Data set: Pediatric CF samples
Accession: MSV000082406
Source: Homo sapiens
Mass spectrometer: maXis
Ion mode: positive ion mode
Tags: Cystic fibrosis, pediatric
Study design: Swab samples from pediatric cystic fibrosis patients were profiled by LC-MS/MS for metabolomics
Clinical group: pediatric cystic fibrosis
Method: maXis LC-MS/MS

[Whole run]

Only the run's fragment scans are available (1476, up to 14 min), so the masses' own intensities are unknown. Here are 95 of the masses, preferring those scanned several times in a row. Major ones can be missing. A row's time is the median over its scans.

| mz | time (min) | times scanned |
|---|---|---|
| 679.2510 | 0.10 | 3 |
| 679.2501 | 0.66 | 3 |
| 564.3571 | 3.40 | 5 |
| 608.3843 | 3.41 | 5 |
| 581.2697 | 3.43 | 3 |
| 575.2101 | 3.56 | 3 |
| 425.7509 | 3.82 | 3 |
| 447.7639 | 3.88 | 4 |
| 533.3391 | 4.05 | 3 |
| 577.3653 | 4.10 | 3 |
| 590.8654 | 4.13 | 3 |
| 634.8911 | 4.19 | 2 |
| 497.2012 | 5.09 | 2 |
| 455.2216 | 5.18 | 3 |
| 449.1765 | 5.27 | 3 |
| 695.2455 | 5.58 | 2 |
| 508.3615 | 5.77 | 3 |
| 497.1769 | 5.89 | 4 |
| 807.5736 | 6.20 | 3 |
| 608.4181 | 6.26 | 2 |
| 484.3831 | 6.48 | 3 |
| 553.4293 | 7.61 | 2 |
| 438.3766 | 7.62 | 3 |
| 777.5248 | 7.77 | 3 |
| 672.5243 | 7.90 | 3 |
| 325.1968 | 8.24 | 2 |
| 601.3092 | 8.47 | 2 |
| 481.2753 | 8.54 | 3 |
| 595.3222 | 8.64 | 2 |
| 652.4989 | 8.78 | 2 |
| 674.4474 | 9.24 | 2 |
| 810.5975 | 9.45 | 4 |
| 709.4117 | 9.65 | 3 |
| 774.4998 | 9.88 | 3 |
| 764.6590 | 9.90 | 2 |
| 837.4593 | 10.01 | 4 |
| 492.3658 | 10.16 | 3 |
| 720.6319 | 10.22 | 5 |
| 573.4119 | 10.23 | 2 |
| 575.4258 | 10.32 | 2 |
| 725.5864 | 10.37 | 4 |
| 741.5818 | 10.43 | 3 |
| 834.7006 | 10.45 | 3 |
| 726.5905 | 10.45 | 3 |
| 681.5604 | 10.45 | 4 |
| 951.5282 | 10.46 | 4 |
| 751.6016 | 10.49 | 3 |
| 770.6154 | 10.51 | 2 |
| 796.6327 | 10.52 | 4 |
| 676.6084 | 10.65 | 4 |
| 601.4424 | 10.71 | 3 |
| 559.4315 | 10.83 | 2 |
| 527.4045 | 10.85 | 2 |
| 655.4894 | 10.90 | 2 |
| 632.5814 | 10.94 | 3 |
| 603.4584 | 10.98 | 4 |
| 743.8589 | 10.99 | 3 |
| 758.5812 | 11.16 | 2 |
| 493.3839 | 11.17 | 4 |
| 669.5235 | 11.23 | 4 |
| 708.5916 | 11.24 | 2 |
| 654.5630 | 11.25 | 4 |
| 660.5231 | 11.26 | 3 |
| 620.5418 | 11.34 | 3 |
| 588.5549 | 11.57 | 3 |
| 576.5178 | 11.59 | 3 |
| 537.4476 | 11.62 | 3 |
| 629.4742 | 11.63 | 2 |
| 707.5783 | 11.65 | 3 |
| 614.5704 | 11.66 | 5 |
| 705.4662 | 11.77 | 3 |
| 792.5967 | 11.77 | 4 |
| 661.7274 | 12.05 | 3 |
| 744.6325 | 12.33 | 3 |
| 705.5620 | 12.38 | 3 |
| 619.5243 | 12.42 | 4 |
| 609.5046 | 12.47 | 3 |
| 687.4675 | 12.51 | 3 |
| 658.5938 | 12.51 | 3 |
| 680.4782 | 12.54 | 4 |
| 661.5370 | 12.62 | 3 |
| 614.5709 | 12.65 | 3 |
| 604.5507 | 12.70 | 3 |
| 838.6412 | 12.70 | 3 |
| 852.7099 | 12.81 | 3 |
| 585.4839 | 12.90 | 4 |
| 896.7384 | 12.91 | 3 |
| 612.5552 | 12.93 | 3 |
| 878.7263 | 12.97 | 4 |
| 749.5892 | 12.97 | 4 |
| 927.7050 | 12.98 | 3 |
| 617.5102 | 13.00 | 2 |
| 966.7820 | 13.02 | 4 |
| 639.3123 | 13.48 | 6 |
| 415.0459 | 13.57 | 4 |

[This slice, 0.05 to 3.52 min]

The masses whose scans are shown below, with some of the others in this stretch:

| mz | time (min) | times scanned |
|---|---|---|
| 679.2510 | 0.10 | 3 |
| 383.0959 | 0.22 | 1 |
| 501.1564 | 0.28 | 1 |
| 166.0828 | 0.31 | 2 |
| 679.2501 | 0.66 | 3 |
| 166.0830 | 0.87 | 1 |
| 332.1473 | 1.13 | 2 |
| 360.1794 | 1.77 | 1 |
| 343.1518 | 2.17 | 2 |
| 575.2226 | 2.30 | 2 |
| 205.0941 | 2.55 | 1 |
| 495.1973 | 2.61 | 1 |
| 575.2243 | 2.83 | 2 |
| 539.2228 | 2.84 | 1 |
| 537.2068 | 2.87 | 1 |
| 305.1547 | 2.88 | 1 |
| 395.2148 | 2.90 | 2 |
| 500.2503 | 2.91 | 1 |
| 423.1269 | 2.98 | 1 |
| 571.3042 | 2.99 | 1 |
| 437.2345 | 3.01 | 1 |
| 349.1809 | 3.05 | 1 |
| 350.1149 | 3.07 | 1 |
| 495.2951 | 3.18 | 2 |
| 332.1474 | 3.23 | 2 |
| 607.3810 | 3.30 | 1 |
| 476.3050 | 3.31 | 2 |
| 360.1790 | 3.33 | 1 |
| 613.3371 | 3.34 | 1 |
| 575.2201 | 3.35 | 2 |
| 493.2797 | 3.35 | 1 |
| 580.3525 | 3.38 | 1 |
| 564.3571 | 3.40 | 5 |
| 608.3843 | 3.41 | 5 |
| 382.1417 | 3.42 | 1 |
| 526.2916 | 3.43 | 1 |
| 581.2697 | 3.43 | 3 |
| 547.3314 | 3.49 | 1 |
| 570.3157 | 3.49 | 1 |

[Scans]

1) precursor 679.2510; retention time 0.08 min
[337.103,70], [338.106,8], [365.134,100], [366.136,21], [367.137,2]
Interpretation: Candidate ion formulas, none certain: C26H44N2NaO17+, score 0.11.

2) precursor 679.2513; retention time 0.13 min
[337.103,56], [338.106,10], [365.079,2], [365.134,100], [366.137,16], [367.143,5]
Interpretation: Candidate ion formulas, none certain: C28H43N2O17+, score 0.11; C26H44N2NaO17+, score 0.09.

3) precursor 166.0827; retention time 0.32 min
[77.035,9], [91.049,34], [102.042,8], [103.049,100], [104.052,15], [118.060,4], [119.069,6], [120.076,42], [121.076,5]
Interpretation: Fragments with one fitting formula: 119.069 C5H11O3+, 103.049 C3H7N2O2+.

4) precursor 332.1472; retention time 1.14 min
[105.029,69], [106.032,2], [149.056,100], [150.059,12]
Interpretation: Tentative composition C18H22NO5+. A better scan would help confirm this. Much of the strong signal is not assigned to this ion.

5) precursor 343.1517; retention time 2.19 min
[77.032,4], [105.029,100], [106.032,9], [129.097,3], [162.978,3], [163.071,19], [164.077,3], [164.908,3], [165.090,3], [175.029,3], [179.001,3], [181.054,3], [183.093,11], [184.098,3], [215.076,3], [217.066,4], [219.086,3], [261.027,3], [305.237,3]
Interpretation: Ion formula C20H23O5+; adduct and structure open. Much of the strong signal is not assigned to this ion.

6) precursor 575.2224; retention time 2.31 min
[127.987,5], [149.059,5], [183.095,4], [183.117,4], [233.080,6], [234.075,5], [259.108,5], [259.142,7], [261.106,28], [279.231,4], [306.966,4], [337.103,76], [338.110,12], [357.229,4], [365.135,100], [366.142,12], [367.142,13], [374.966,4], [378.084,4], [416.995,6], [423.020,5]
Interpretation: C31H36NaO9+; most likely C31H36O9 as [M+Na]+. No structure assigned.
Fragment ions:
- 149.059 = C9H9O2+
- 183.117 = C14H15+
- 233.080 = C13H13O4+
- 259.108 = C17H16NaO+
- 337.103 = C18H18NaO5+
- 338.110 = C18H19NaO5+•
- 365.135 = C20H22NaO5+
- 366.142 = C20H23NaO5+•

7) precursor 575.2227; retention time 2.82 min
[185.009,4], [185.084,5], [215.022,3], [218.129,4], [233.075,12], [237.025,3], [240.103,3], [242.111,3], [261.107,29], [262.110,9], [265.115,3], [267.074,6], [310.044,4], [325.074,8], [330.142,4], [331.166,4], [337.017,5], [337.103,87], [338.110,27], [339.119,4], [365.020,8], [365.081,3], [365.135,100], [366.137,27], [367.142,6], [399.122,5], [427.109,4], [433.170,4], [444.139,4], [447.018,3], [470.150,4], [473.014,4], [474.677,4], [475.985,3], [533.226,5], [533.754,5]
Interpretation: Candidate ion formulas, none certain: C28H35N2O11+, score 0.11.

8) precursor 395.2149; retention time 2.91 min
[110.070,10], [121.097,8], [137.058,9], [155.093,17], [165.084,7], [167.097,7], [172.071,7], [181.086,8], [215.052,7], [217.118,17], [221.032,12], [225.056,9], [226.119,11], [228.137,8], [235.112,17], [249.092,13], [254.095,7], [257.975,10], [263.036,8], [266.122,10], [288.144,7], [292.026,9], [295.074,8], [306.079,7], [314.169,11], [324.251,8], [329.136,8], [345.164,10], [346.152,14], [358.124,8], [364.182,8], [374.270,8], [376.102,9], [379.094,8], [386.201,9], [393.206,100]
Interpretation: Fragments with one fitting formula: 172.071 C6H10N3O3+, 110.070 C5H8N3+.

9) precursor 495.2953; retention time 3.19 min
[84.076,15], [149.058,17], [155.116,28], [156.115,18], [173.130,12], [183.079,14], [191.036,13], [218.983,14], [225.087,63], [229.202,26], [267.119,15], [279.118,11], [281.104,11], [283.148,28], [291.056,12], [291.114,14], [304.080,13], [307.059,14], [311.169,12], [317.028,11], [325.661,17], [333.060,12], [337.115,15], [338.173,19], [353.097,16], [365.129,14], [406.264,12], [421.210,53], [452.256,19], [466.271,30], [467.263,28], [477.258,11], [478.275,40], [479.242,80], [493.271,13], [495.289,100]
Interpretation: Losses from the precursor: C2H4 to 467.263.

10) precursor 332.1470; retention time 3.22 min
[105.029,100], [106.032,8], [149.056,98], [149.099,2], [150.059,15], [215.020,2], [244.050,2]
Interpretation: Ion formula C18H22NO5+; adduct and structure open. A better scan would help confirm this. Much of the strong signal is not assigned to this ion.

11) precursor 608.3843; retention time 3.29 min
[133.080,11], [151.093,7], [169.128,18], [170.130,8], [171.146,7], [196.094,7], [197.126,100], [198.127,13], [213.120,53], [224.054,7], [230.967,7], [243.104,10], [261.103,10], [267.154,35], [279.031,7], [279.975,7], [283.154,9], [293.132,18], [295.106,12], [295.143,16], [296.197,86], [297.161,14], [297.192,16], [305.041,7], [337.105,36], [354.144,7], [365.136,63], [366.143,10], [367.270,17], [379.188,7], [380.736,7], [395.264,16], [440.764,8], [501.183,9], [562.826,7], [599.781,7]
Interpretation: C30H51N6O7+; most likely C30H50N6O7 as [M+H]+. No structure assigned. What was isolated is the M+1 isotope of that ion.

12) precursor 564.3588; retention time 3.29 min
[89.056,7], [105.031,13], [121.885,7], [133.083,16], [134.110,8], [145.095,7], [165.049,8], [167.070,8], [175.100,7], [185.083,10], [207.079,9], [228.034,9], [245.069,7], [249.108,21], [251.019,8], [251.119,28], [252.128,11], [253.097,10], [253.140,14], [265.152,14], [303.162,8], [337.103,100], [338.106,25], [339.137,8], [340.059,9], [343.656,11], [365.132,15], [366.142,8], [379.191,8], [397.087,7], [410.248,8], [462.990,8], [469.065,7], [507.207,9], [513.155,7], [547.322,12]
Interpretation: Tentative composition C24H54NO13+. A better scan would help confirm this. Much of the strong signal is not assigned to this ion.

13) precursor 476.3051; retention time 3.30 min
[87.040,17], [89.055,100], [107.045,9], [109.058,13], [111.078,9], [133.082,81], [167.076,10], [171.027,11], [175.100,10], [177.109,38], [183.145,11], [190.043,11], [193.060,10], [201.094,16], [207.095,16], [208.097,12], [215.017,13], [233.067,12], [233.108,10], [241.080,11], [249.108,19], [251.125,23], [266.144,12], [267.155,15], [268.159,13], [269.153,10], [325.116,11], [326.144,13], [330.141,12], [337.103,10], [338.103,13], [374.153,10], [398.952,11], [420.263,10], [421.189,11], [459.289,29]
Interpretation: Tentative composition C20H46NO11+. A better scan would help confirm this. Much of the strong signal is not assigned to this ion.

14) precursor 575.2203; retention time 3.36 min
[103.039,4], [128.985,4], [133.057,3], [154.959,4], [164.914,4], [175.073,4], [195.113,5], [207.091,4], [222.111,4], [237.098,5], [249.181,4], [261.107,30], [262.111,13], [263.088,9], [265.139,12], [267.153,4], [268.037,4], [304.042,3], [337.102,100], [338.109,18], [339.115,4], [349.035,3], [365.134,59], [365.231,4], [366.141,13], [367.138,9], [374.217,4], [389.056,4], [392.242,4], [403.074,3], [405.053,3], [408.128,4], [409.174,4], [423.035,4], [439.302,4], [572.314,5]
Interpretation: Candidate ion formulas, none certain: C28H35N2O11+, score 0.10.

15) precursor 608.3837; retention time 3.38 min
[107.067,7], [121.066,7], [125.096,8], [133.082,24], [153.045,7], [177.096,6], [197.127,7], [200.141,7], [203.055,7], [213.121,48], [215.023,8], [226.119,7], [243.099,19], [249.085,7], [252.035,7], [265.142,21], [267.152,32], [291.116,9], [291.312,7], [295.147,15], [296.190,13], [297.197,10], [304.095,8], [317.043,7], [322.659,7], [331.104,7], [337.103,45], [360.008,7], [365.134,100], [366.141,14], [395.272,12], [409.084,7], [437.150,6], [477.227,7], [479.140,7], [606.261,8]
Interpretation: Ion formula C26H58NO14+; adduct and structure open. A better scan would help confirm this. Much of the strong signal is not assigned to this ion.

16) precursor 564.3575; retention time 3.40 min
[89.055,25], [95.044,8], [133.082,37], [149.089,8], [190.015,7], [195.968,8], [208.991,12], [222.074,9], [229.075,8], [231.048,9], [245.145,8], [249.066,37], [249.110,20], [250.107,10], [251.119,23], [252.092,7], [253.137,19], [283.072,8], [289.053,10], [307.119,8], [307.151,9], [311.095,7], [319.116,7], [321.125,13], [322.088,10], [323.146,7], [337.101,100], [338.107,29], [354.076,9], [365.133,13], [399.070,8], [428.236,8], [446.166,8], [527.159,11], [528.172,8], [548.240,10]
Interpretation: Ion formula C24H54NO13+; adduct and structure open. A better scan would help confirm this.

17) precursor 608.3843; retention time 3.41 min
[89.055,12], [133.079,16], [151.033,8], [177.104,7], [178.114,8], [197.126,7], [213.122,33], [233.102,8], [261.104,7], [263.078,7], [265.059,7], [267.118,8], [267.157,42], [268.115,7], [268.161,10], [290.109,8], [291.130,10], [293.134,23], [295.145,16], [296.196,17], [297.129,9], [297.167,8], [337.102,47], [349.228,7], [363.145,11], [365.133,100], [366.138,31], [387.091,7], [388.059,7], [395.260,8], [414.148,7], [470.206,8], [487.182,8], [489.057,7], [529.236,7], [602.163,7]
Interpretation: Tentative composition C26H58NO14+. A better scan would help confirm this. Much of the strong signal is not assigned to this ion.

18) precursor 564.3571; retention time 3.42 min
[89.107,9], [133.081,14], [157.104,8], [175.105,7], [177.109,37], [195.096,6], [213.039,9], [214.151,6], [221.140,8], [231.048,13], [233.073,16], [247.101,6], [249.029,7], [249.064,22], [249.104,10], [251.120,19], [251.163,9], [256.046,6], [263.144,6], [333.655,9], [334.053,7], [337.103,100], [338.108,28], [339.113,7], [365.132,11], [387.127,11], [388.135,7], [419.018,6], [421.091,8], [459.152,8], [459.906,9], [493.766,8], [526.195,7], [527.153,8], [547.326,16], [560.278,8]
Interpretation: Ion formula C24H54NO13+; adduct and structure open. A better scan would help confirm this. Much of the strong signal is not assigned to this ion.

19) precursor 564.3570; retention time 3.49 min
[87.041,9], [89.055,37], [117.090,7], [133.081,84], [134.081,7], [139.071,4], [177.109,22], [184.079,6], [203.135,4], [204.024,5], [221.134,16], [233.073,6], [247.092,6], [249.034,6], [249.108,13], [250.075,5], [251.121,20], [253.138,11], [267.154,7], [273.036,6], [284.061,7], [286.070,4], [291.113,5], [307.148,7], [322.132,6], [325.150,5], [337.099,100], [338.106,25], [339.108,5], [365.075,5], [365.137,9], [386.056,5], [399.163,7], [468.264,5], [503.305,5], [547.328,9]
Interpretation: Ion formula C24H54NO13+; adduct and structure open. A better scan would help confirm this. Much of the strong signal is not assigned to this ion.

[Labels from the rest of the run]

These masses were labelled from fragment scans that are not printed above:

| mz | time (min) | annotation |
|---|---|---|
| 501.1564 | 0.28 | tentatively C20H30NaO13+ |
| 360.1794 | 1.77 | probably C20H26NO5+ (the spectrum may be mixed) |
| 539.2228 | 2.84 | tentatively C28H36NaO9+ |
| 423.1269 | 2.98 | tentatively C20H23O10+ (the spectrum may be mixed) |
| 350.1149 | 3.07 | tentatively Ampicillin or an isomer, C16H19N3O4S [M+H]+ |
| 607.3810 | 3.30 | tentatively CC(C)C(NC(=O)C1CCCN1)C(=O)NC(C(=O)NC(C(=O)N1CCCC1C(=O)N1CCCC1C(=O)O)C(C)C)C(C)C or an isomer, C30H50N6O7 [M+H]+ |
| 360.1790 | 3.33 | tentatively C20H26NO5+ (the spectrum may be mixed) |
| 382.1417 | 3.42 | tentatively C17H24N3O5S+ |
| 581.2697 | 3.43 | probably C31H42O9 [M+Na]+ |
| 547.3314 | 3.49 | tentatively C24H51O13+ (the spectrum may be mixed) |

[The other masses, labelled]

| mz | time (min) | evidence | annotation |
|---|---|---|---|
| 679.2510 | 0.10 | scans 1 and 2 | unlabelled |
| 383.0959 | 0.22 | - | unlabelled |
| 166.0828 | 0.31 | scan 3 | unlabelled |
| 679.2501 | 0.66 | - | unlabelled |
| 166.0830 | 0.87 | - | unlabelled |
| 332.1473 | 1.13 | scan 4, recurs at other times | tentatively C18H22NO5+ (the spectrum may be mixed) (perhaps background, or a peak's tail) |
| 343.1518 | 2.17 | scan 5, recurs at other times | probably C20H23O5+ (the spectrum may be mixed) (perhaps background, or a peak's tail) |
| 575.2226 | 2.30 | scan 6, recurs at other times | probably C31H36O9 [M+Na]+ (perhaps background, or a peak's tail) |
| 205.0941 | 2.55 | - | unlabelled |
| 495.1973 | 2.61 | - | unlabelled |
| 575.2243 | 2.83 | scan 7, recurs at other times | unlabelled (perhaps background, or a peak's tail) |
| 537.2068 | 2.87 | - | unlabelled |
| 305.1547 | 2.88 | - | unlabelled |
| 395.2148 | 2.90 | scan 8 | unlabelled |
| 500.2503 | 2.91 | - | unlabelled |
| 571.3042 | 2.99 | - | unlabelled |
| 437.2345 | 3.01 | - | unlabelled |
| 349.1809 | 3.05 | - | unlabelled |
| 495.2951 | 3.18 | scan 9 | unlabelled |
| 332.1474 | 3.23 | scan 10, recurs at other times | probably C18H22NO5+ (the spectrum may be mixed) (perhaps background, or a peak's tail) |
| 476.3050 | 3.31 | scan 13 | tentatively C20H46NO11+ (the spectrum may be mixed) |
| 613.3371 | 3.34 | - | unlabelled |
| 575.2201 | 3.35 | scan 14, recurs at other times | unlabelled (perhaps background, or a peak's tail) |
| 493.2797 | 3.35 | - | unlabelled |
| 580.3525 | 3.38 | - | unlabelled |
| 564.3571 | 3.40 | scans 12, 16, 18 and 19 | tentatively C24H54NO13+ (the spectrum may be mixed), in a PEG-type series, so probably a contaminant |
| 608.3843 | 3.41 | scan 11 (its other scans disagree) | perhaps an isotope peak of C30H51N6O7+, in a PEG-type series, so probably a contaminant |
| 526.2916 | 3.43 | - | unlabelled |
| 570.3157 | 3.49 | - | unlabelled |